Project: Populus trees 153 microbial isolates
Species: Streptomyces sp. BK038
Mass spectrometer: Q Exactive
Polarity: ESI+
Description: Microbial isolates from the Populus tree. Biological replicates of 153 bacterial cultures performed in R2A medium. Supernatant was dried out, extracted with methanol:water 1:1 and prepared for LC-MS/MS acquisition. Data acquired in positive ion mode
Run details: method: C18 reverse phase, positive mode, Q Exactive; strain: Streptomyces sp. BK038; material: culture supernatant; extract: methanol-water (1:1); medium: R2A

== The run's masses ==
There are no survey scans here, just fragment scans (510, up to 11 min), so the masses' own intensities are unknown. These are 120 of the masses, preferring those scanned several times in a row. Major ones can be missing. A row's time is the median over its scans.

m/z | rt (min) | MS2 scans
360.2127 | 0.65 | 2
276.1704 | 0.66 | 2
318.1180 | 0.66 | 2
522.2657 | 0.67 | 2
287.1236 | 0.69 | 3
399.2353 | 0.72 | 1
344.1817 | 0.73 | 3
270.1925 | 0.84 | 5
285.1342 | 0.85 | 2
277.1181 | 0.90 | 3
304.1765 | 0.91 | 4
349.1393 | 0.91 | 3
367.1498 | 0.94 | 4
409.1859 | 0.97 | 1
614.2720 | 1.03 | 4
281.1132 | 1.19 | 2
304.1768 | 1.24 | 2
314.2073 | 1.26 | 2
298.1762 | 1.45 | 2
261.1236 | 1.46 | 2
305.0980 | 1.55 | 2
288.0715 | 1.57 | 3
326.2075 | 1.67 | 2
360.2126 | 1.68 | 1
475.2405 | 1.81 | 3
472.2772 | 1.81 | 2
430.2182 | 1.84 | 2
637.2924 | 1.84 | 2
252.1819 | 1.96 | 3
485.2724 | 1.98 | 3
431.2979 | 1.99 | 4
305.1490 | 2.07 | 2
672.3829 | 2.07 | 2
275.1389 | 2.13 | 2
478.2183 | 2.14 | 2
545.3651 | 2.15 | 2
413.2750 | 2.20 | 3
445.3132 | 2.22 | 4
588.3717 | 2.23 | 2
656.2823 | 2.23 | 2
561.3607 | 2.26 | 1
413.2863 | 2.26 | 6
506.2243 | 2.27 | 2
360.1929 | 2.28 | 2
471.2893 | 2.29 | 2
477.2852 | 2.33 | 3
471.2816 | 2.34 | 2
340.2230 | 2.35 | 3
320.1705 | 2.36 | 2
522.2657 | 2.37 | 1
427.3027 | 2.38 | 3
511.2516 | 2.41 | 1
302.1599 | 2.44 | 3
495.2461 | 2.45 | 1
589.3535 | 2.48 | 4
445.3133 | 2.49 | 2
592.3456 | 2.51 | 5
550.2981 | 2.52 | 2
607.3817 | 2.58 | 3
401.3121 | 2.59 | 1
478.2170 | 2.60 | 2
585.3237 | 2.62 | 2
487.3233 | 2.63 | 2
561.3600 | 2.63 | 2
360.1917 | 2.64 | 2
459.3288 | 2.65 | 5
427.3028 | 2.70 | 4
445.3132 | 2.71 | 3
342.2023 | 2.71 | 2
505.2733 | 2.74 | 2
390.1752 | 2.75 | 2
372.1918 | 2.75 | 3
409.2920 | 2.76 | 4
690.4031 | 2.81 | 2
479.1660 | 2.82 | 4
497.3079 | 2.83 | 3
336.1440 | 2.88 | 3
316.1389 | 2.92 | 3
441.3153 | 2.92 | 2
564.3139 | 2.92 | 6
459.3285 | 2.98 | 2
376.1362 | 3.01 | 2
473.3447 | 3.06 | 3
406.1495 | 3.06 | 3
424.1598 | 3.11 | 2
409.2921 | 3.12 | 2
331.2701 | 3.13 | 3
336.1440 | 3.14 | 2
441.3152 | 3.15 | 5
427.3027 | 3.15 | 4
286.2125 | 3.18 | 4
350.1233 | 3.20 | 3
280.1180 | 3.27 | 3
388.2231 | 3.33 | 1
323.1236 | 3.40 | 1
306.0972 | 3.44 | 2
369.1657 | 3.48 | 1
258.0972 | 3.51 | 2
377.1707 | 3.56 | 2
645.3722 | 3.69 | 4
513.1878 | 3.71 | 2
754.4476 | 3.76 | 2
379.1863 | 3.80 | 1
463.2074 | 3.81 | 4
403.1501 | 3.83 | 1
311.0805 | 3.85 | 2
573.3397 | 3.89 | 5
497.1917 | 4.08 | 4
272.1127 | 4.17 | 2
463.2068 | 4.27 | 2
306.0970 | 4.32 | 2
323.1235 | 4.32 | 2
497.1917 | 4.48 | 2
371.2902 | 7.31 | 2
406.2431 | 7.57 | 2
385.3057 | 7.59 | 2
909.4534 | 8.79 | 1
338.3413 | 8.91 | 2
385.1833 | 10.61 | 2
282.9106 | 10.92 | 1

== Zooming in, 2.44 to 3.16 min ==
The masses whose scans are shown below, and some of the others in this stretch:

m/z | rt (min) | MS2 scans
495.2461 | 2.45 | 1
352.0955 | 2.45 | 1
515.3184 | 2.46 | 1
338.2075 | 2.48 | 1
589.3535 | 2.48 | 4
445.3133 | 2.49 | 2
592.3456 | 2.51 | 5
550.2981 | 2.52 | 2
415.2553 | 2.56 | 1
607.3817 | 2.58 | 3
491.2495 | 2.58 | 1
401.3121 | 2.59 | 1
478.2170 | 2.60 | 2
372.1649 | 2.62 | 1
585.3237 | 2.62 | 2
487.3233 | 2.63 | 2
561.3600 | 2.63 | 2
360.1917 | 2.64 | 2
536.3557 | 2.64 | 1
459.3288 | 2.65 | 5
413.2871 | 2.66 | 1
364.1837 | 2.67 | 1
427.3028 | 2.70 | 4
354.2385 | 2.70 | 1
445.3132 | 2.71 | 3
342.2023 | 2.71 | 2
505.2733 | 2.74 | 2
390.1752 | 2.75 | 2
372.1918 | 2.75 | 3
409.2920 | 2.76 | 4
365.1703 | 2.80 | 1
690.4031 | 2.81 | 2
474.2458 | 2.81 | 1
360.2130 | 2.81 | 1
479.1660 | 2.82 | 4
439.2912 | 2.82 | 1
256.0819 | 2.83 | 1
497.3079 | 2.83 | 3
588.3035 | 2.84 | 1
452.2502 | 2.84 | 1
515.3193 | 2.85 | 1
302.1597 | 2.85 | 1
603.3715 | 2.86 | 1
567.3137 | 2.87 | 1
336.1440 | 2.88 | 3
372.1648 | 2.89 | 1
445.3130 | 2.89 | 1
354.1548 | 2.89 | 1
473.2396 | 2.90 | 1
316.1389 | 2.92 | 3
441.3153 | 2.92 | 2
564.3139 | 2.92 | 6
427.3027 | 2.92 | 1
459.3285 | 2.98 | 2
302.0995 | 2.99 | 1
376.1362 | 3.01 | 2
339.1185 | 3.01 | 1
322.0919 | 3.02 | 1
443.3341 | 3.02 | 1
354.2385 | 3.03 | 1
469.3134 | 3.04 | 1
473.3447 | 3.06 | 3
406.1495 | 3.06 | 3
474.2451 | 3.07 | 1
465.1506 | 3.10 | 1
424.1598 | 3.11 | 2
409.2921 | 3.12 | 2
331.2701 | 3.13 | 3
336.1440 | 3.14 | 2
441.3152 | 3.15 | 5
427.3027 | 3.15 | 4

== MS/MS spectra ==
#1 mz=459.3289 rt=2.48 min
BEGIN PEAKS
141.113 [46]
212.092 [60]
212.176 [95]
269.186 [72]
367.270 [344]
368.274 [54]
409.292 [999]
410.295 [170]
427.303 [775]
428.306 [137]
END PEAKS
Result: Mass differences fit CH4O to 427.303. No formula scored well. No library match.

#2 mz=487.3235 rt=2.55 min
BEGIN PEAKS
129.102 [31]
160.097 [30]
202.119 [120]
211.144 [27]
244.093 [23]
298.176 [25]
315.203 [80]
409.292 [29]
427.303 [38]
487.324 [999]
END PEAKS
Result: Ion C22H43N6O6+, likely [M+H]+ of C22H42N6O6; structure open. (p = 0.79).
Peak formulas, by exact mass:
129.102 C6H13N2O+
160.097 C7H14NO3+
202.119 C8H16N3O3+
211.144 C11H19N2O2+
244.093 C9H14N3O5+
298.176 C14H24N3O4+
315.203 C14H27N4O4+
409.292 C20H37N6O3+ loss of C2H6O3
427.303 C20H39N6O4+ loss of C2H4O2
487.324 precursor

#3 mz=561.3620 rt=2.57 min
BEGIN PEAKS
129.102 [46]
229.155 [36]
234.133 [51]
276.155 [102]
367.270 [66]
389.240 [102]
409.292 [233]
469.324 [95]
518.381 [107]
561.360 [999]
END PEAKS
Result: Ion C25H49N6O8+, likely [M+H]+ of C25H48N6O8; structure open. A better scan would help confirm this. (p = 0.80).
Peak formulas, by exact mass:
129.102 C6H13N2O+
229.155 C11H21N2O3+
234.133 C10H20NO5+
276.155 C11H22N3O5+
389.240 C17H33N4O6+
469.324 C20H45N4O8+ loss of C5H4N2
561.360 precursor

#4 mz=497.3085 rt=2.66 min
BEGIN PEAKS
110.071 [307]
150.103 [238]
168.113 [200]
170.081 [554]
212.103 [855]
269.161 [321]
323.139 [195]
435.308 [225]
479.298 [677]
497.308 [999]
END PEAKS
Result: Tentative composition C23H41N6O6+. (p = 0.77).
Peak formulas, by exact mass:
110.071 C5H8N3+
150.103 C8H12N3+
168.113 C8H14N3O+
170.081 C8H12NO3+
212.103 C9H14N3O3+
269.161 C12H21N4O3+
435.308 C22H39N6O3+ loss of CH2O3
479.298 C23H39N6O5+ loss of H2O
497.308 precursor

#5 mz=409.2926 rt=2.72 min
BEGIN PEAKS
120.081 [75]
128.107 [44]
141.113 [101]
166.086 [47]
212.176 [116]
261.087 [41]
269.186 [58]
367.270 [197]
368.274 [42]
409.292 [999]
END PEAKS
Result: Ion formula C20H37N6O3+; adduct and structure open. (p = 0.93). Likely class: Carboxylic acids and derivatives. A better scan would help confirm this.
Candidates for C20H38N6O4 [M+H-H2O]+, with the chance of each:
leupeptin, CC(=O)NC(CC(C)C)C(=O)NC(CC(C)C)C(=O)NC(C=O)CCCNC(=N)N: 0.23
other: 0.77
Peak formulas, by exact mass:
120.081 C8H10N+
128.107 C7H14NO+
141.113 C6H13N4+
166.086 C9H12NO2+
212.176 C11H22N3O+
269.186 C14H25N2O3+
367.270 C19H35N4O3+ loss of CH2N2
409.292 precursor

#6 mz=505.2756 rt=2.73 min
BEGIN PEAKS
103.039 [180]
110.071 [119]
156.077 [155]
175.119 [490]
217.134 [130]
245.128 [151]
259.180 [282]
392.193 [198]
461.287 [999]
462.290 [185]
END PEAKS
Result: Tentative composition C24H37N6O6+. (p = 0.76).
Peak formulas, by exact mass:
103.039 C4H7O3+
110.071 C5H8N3+
156.077 C6H10N3O2+
175.119 C6H15N4O2+
217.134 C13H17N2O+
245.128 C14H17N2O2+
259.180 C16H23N2O+
392.193 C18H26N5O5+
461.287 C23H37N6O4+ loss of CO2

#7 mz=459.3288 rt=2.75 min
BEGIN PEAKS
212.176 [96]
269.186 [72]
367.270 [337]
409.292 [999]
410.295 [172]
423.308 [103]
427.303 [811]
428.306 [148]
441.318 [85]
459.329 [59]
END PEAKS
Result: Mass differences fit CH4O to 427.303, 2 H2O to 423.308. No formula scored well. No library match.

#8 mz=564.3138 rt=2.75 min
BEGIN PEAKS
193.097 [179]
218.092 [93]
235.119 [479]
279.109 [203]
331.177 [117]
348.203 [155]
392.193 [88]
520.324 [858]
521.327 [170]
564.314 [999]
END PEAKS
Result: Tentative composition C26H42N7O7+. (p = 0.61).
Peak formulas, by exact mass:
193.097 C10H13N2O2+
218.092 C11H12N3O2+
235.119 C11H15N4O2+
279.109 C12H15N4O4+
331.177 C17H23N4O3+
392.193 C18H26N5O5+
520.324 C25H42N7O5+ loss of CO2
564.314 precursor

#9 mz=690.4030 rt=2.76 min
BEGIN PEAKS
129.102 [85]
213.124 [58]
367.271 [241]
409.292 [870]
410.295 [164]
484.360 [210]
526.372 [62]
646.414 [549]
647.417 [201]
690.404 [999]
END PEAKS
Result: Mass differences fit CO2 to 646.414. Fragments with one fitting formula: 129.102 C6H13N2O+. No formula scored well. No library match.

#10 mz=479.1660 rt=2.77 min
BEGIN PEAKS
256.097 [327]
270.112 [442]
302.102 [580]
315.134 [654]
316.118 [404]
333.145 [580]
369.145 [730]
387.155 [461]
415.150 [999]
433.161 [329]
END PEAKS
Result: Ion C22H27N2O10+, likely [M+H]+ of C22H26N2O10; structure open. (p = 0.87).
Peak formulas, by exact mass:
256.097 C15H14NO3+
270.112 C16H16NO3+
302.102 C16H16NO5+
315.134 C17H19N2O4+
316.118 C17H18NO5+
333.145 C17H21N2O5+
369.145 C20H21N2O5+
387.155 C20H23N2O6+ loss of C2H4O4
415.150 C21H23N2O7+ loss of CH2O2 + H2O
433.161 C21H25N2O8+ loss of CH2O2

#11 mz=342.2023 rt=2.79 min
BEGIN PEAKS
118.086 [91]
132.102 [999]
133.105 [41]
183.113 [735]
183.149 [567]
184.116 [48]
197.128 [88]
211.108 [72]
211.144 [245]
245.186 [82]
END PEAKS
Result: Ion C16H28N3O5+, likely [M+H]+ of C16H27N3O5; structure open. (p = 0.80).
Peak formulas, by exact mass:
118.086 C5H12NO2+
132.102 C6H14NO2+
183.113 C9H15N2O2+
183.149 C10H19N2O+
197.128 C10H17N2O2+
211.108 C10H15N2O3+
211.144 C11H19N2O2+
245.186 C12H25N2O3+ loss of C4H3NO2

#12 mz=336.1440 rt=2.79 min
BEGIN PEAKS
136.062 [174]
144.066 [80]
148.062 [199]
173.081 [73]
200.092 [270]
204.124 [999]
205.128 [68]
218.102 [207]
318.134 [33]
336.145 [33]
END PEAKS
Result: Fragments with one fitting formula: 148.062 C6H6N5+, 144.066 C6H10NO3+, 136.062 C5H6N5+. No formula scored well. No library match.

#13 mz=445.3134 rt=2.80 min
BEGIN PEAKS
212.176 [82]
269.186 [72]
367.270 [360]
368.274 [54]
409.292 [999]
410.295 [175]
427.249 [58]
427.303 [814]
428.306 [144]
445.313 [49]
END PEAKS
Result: Tentative composition C20H41N6O5+. This ion alone may not settle the call. (p = 0.89).
Peak formulas, by exact mass:
212.176 C11H22N3O+
269.186 C14H25N2O3+
367.270 C19H35N4O3+ loss of CH6N2O2
409.292 C20H37N6O3+ loss of 2 H2O
427.303 C20H39N6O4+ loss of H2O
445.313 precursor

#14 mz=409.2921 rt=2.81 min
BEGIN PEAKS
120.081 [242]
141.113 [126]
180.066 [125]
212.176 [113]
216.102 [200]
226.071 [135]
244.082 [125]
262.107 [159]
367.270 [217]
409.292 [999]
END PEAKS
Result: Ion formula C20H37N6O3+; adduct and structure open. (p = 0.94). Likely class: Carboxylic acids and derivatives. A better scan would help confirm this.
Candidates for C20H38N6O4 [M+H-H2O]+, with the chance of each:
leupeptin, CC(=O)NC(CC(C)C)C(=O)NC(CC(C)C)C(=O)NC(C=O)CCCNC(=N)N: 0.23
other: 0.77
Peak formulas, by exact mass:
120.081 C8H10N+
141.113 C6H13N4+
180.066 C9H10NO3+
212.176 C11H22N3O+
216.102 C13H14NO2+
367.270 C19H35N4O3+ loss of CH2N2
409.292 precursor

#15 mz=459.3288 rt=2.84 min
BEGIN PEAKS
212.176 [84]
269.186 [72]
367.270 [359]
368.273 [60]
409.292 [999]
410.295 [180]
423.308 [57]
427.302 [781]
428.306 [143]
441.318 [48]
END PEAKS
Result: Tentative composition C21H43N6O5+. This ion alone may not settle the call. (p = 0.62).
Peak formulas, by exact mass:
212.176 C11H22N3O+
269.186 C14H25N2O3+
367.270 C19H35N4O3+ loss of C2H8N2O2
409.292 C20H37N6O3+
423.308 C21H39N6O3+ loss of 2 H2O
427.302 C20H39N6O4+ loss of CH4O
441.318 C21H41N6O4+ loss of H2O

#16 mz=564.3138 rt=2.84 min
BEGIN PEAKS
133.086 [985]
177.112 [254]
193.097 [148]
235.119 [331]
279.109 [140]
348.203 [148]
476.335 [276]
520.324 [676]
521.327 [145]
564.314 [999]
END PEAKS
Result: Tentative composition C26H42N7O7+. (p = 0.61).
Peak formulas, by exact mass:
193.097 C10H13N2O2+
235.119 C11H15N4O2+
279.109 C12H15N4O4+
476.335 C24H42N7O3+ loss of C2O4
520.324 C25H42N7O5+ loss of CO2
564.314 precursor

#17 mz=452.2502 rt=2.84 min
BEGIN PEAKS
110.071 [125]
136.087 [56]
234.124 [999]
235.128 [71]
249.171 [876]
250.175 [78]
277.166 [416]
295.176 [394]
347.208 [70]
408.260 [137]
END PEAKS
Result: Tentative composition C21H34N5O6+. (p = 0.60).
Peak formulas, by exact mass:
110.071 C5H8N3+
136.087 C7H10N3+
234.124 C12H16N3O2+
249.171 C13H21N4O+
277.166 C14H21N4O2+
295.176 C14H23N4O3+
347.208 C18H27N4O3+
408.260 C20H34N5O4+ loss of CO2

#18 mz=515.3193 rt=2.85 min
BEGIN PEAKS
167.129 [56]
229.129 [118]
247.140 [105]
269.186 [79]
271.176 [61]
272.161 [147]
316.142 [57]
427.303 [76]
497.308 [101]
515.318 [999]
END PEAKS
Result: Ion C23H43N6O7+, likely [M+H]+ of C23H42N6O7; structure open. A better scan would help confirm this. (p = 0.76).
Peak formulas, by exact mass:
167.129 C8H15N4+
229.129 C9H17N4O3+
247.140 C9H19N4O4+
269.186 C14H25N2O3+
271.176 C12H23N4O3+
272.161 C12H22N3O4+
427.303 C20H39N6O4+ loss of C3H4O3
497.308 C23H41N6O6+ loss of H2O
515.318 precursor

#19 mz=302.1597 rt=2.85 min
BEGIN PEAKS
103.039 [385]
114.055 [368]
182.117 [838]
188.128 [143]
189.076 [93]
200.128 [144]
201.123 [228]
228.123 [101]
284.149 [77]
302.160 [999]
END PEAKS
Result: Ion formula C14H24NO6+; adduct and structure open. A better scan would help confirm this. (p = 0.97).
Peak formulas, by exact mass:
103.039 C4H7O3+
114.055 C5H8NO2+
182.117 C10H16NO2+
188.128 C9H18NO3+
189.076 C8H13O5+
200.128 C10H18NO3+
228.123 C11H18NO4+ loss of C3H6O2
284.149 C14H22NO5+ loss of H2O
302.160 precursor

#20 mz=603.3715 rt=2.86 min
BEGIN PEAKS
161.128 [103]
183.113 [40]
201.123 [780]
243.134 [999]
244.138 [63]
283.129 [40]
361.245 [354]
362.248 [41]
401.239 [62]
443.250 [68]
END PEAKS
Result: Likely CC(=O)NCCCCCN(O)C(=O)CCC(=O)NCCCCCN(O)C(=O)CCC(=O)NCCCCCN(O)C(C)=O or a close isomer (C27H50N6O9, [M+H]+). (p = 0.73). Likely class: Fatty Acyls.
Candidates for C27H50N6O9 [M+H]+, with the chance of each:
CC(=O)NCCCCCN(O)C(=O)CCC(=O)NCCCCCN(O)C(=O)CCC(=O)NCCCCCN(O)C(C)=O: 0.19
other: 0.81
Peak formulas, by exact mass:
161.128 C7H17N2O2+
201.123 C9H17N2O3+
243.134 C11H19N2O4+
283.129 C13H19N2O5+
361.245 C16H33N4O5+
401.239 C18H33N4O6+
443.250 C20H35N4O7+

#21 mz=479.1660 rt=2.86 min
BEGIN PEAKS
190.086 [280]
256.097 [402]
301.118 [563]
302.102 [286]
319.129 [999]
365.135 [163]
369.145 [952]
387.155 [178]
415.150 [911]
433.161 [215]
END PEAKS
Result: Tentative composition C22H27N2O10+. (p = 0.52).
Peak formulas, by exact mass:
190.086 C11H12NO2+
256.097 C15H14NO3+
301.118 C16H17N2O4+
302.102 C16H16NO5+
319.129 C16H19N2O5+
365.135 C17H21N2O7+
369.145 C20H21N2O5+
387.155 C20H23N2O6+ loss of C2H4O4
415.150 C21H23N2O7+ loss of CH2O2 + H2O
433.161 C21H25N2O8+ loss of CH2O2

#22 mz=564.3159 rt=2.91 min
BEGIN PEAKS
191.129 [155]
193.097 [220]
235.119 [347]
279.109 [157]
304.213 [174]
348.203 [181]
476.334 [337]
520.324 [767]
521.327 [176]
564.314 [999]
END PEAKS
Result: Tentative composition C26H42N7O7+. (p = 0.61).
Peak formulas, by exact mass:
191.129 C10H15N4+
193.097 C10H13N2O2+
235.119 C11H15N4O2+
279.109 C12H15N4O4+
304.213 C16H26N5O+
476.334 C24H42N7O3+ loss of C2O4
520.324 C25H42N7O5+ loss of CO2
564.314 precursor

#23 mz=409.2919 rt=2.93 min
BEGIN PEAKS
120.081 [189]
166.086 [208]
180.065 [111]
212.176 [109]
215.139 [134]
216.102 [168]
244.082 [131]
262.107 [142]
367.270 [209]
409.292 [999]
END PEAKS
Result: Ion formula C20H37N6O3+; adduct and structure open. (p = 0.92). Likely class: Carboxylic acids and derivatives. A better scan would help confirm this.
Candidates for C20H38N6O4 [M+H-H2O]+, with the chance of each:
leupeptin, CC(=O)NC(CC(C)C)C(=O)NC(CC(C)C)C(=O)NC(C=O)CCCNC(=N)N: 0.23
other: 0.77
Peak formulas, by exact mass:
120.081 C8H10N+
166.086 C9H12NO2+
180.065 C9H10NO3+
212.176 C11H22N3O+
215.139 C10H19N2O3+
216.102 C13H14NO2+
367.270 C19H35N4O3+ loss of CH2N2
409.292 precursor

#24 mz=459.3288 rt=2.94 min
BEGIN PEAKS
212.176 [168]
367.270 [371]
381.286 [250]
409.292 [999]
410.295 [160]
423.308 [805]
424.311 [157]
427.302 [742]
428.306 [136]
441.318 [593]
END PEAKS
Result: Tentative composition C21H43N6O5+. This ion alone may not settle the call. (p = 0.62).
Peak formulas, by exact mass:
212.176 C11H22N3O+
367.270 C19H35N4O3+ loss of C2H8N2O2
381.286 C20H37N4O3+ loss of CH6N2O2
409.292 C20H37N6O3+
423.308 C21H39N6O3+ loss of 2 H2O
427.302 C20H39N6O4+ loss of CH4O
441.318 C21H41N6O4+ loss of H2O

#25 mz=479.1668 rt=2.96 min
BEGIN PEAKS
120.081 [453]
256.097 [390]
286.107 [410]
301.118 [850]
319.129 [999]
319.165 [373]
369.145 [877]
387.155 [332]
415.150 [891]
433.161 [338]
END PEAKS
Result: Tentative composition C22H27N2O10+. (p = 0.52).
Peak formulas, by exact mass:
120.081 C8H10N+
256.097 C15H14NO3+
286.107 C16H16NO4+
301.118 C16H17N2O4+
319.129 C16H19N2O5+
319.165 C17H23N2O4+
369.145 C20H21N2O5+
387.155 C20H23N2O6+ loss of C2H4O4
415.150 C21H23N2O7+ loss of CH2O2 + H2O
433.161 C21H25N2O8+ loss of CH2O2

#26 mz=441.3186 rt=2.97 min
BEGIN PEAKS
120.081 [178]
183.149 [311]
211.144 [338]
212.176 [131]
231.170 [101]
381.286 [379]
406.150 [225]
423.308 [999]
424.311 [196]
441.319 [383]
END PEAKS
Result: Tentatively Leupeptin Pr-LL, CCC(=O)NC(CC(C)C)C(=O)NC(CC(C)C)C(=O)NC(C=O)CCCNC(=N)N or a related isomer (C21H40N6O4, [M+H]+). (p = 0.69). Likely class: Carboxylic acids and derivatives. A better scan would help confirm this.
Peak formulas, by exact mass:
120.081 C8H10N+
183.149 C10H19N2O+
211.144 C11H19N2O2+
212.176 C11H22N3O+
231.170 C11H23N2O3+
381.286 C20H37N4O3+ loss of CH4N2O
423.308 C21H39N6O3+ loss of H2O
441.319 precursor

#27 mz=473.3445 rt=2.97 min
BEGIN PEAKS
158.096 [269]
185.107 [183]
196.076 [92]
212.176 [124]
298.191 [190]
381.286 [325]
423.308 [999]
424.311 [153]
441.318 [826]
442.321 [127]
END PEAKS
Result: Mass differences fit CH4O to 441.318. Fragments with one fitting formula: 158.096 C11H12N+. No formula scored well. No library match.

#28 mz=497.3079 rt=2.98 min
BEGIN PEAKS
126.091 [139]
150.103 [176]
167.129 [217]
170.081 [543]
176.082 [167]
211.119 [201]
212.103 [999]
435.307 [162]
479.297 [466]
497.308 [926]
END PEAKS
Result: Elutes with scan 18, and the two masses fit one molecule, C23H42N6O7, as [M+H]+ there and [M+H-H2O]+ here. That would make the ion C23H41N6O6+.
Peak formulas, by exact mass:
126.091 C7H12NO+
150.103 C8H12N3+
167.129 C8H15N4+
170.081 C8H12NO3+
176.082 C9H10N3O+
211.119 C9H15N4O2+
212.103 C9H14N3O3+
435.307 C22H39N6O3+ loss of CH2O3
479.297 C23H39N6O5+ loss of H2O
497.308 precursor

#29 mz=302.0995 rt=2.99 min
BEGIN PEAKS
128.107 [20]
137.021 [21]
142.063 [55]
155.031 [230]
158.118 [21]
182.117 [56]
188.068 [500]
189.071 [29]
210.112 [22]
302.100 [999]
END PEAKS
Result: Tentatively 5-[[(1S)-1-carboxy-2-phenylethyl]amino]-5-oxopentanoic acid, O=C(O)CCCC(=O)NC(Cc1ccccc1)C(=O)O or a related isomer (C14H17NO5, [M+Na]+). (p = 0.50). Likely class: Carboxylic acids and derivatives.
Peak formulas, by exact mass:
137.021 C5H6NaO3+
142.063 C8H9NNa+
155.031 C5H8NaO4+
182.117 C10H16NO2+
188.068 C9H11NNaO2+
210.112 C11H16NO3+ loss of C3HNaO2
302.100 precursor

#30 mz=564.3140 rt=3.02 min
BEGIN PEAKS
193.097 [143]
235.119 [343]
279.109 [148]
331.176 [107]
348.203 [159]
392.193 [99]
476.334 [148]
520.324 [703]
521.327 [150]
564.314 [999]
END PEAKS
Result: Tentative composition C26H42N7O7+. (p = 0.61).
Peak formulas, by exact mass:
193.097 C10H13N2O2+
235.119 C11H15N4O2+
279.109 C12H15N4O4+
392.193 C18H26N5O5+
476.334 C24H42N7O3+ loss of C2O4
520.324 C25H42N7O5+ loss of CO2
564.314 precursor

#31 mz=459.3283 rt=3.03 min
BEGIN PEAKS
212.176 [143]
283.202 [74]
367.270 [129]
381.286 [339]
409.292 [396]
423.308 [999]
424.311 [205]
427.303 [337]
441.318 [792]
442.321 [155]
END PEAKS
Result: Mass differences fit H2O to 441.318, CH4O to 427.303, 2 H2O to 423.308. No formula scored well. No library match.

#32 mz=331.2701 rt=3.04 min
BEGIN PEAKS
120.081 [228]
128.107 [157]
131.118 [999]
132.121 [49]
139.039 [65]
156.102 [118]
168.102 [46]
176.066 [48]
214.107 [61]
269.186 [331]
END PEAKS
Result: Fragments with one fitting formula: 156.102 C8H14NO2+, 131.118 C6H15N2O+, 128.107 C7H14NO+, 120.081 C8H10N+. Formula candidates: C16H35N4O3+, score 0.24. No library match.

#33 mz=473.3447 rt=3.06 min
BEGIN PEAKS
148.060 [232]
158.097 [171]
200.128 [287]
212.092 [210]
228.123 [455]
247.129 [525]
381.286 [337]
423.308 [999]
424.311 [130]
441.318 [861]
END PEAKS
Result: Mass differences fit CH4O to 441.318. Fragments with one fitting formula: 158.097 C11H12N+, 148.060 C5H10NO4+. No formula scored well. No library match.

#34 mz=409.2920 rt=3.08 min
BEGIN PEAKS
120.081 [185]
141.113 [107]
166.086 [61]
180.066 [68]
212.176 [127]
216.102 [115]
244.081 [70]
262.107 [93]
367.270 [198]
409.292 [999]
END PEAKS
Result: Ion formula C20H37N6O3+; adduct and structure open. (p = 0.93). Likely class: Carboxylic acids and derivatives. A better scan would help confirm this.
Candidates for C20H38N6O4 [M+H-H2O]+, with the chance of each:
leupeptin, CC(=O)NC(CC(C)C)C(=O)NC(CC(C)C)C(=O)NC(C=O)CCCNC(=N)N: 0.23
other: 0.77
Peak formulas, by exact mass:
120.081 C8H10N+
141.113 C6H13N4+
166.086 C9H12NO2+
180.066 C9H10NO3+
212.176 C11H22N3O+
216.102 C13H14NO2+
367.270 C19H35N4O3+ loss of CH2N2
409.292 precursor

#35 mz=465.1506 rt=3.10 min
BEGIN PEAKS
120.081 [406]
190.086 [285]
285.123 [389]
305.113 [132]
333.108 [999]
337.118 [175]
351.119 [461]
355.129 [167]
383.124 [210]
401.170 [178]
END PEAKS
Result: Mass differences fit C5H8O4 to 333.108. Formula candidates: C21H25N2O10+, score 0.76; C22H29N2O5S2+, score 0.15. If right, neutral C21H24N2O10, [M+H]+. Assuming C21H25N2O10+: peaks explained: 383.124 C20H19N2O6+, 355.129 C19H19N2O5+, 351.119 C16H19N2O7+, 337.118 C19H17N2O4+, 333.108 C16H17N2O6+, 305.113 C15H17N2O5+, 285.123 C16H17N2O3+, 190.086 C11H12NO2+, 120.081 C8H10N+. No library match.

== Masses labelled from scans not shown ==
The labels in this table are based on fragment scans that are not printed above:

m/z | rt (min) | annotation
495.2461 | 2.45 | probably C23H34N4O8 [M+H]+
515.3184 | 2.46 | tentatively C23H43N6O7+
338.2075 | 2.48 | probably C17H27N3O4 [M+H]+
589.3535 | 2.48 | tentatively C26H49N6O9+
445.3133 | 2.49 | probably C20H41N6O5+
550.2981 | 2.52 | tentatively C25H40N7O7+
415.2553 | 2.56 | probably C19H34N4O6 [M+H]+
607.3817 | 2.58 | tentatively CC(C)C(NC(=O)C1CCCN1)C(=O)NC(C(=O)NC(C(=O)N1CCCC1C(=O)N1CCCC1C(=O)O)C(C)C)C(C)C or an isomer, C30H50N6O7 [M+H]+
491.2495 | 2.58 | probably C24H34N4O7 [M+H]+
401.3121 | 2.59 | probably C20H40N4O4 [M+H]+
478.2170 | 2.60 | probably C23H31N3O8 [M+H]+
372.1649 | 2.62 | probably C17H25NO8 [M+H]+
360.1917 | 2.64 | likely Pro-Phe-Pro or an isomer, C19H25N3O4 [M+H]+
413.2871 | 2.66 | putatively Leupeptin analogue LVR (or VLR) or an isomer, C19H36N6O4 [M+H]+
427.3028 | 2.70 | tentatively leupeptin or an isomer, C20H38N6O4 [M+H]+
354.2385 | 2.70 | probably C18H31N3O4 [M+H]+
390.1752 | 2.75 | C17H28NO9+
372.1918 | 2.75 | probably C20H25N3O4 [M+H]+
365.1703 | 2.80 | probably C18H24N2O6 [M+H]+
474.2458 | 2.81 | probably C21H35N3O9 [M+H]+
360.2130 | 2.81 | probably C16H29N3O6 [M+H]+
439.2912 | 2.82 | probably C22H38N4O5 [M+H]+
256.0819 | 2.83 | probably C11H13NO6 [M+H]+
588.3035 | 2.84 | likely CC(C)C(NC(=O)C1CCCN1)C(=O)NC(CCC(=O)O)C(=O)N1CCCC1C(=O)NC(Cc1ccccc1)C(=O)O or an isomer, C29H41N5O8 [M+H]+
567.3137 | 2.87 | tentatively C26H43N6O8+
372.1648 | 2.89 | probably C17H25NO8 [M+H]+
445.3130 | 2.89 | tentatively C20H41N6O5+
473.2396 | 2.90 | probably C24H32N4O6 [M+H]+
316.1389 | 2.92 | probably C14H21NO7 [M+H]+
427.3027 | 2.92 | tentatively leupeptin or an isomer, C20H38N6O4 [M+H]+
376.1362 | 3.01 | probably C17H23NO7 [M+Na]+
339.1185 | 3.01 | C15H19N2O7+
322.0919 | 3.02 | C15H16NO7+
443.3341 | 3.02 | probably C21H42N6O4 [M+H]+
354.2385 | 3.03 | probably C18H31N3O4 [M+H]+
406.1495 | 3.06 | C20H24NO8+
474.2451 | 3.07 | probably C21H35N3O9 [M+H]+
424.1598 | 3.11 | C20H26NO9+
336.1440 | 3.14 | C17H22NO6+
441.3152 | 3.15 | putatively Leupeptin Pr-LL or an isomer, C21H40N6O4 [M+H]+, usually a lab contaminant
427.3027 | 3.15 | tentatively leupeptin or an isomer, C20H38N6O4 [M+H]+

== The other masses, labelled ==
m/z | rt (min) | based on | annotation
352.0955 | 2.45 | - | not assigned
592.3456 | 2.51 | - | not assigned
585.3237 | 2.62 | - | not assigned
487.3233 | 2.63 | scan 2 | probably C22H42N6O6 [M+H]+
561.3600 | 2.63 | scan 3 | probably C25H48N6O8 [M+H]+
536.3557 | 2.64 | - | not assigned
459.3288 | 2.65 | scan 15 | tentatively C21H43N6O5+
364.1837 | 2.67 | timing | probably [M+Na]+ of the molecule that gives 342.2023 (C16H27N3O5)
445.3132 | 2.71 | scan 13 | tentatively C20H41N6O5+
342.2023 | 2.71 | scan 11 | probably C16H27N3O5 [M+H]+
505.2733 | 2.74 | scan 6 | tentatively C24H37N6O6+
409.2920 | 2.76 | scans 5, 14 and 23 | probably C20H37N6O3+
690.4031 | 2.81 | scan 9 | not assigned
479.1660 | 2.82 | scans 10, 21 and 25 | probably C22H26N2O10 [M+H]+
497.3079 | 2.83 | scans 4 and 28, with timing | probably [M+H-H2O]+ of the molecule that gives 515.3193 (C23H42N6O7)
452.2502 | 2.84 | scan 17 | tentatively C21H34N5O6+
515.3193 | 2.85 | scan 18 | probably C23H42N6O7 [M+H]+
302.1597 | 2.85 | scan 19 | probably C14H24NO6+
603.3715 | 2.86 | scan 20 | likely CC(=O)NCCCCCN(O)C(=O)CCC(=O)NCCCCCN(O)C(=O)CCC(=O)NCCCCCN(O)C(C)=O or an isomer, C27H50N6O9 [M+H]+
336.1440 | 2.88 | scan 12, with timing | probably [M+H-2H2O]+ of the molecule that gives 372.1648 (C17H25NO8)
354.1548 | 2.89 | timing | probably [M+H-H2O]+ of the molecule that gives 372.1648 (C17H25NO8)
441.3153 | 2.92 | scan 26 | tentatively Leupeptin Pr-LL or an isomer, C21H40N6O4 [M+H]+, usually a lab contaminant
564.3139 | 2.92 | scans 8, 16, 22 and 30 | tentatively C26H42N7O7+
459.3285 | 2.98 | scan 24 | tentatively C21H43N6O5+
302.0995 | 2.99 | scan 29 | tentatively 5-[[(1S)-1-carboxy-2-phenylethyl]amino]-5-oxopentanoic acid or an isomer, C14H17NO5 [M+Na]+
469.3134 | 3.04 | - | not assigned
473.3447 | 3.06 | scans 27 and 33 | not assigned
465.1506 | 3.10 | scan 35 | not assigned
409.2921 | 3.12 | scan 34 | probably C20H37N6O3+
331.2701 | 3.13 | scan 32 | not assigned

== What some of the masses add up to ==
- At 2.71 min, 2 masses probably come from one molecule, C16H27N3O5: 342.2023 [M+H]+ and 364.1837 [M+Na]+.
- At 2.85 min, 2 masses probably come from one molecule, C23H42N6O7: 515.3193 [M+H]+ and 497.3079 [M+H-H2O]+.
- At 2.89 min, 3 masses probably come from one molecule, C17H25NO8: 372.1648 [M+H]+, 354.1548 [M+H-H2O]+ and 336.1440 [M+H-2H2O]+.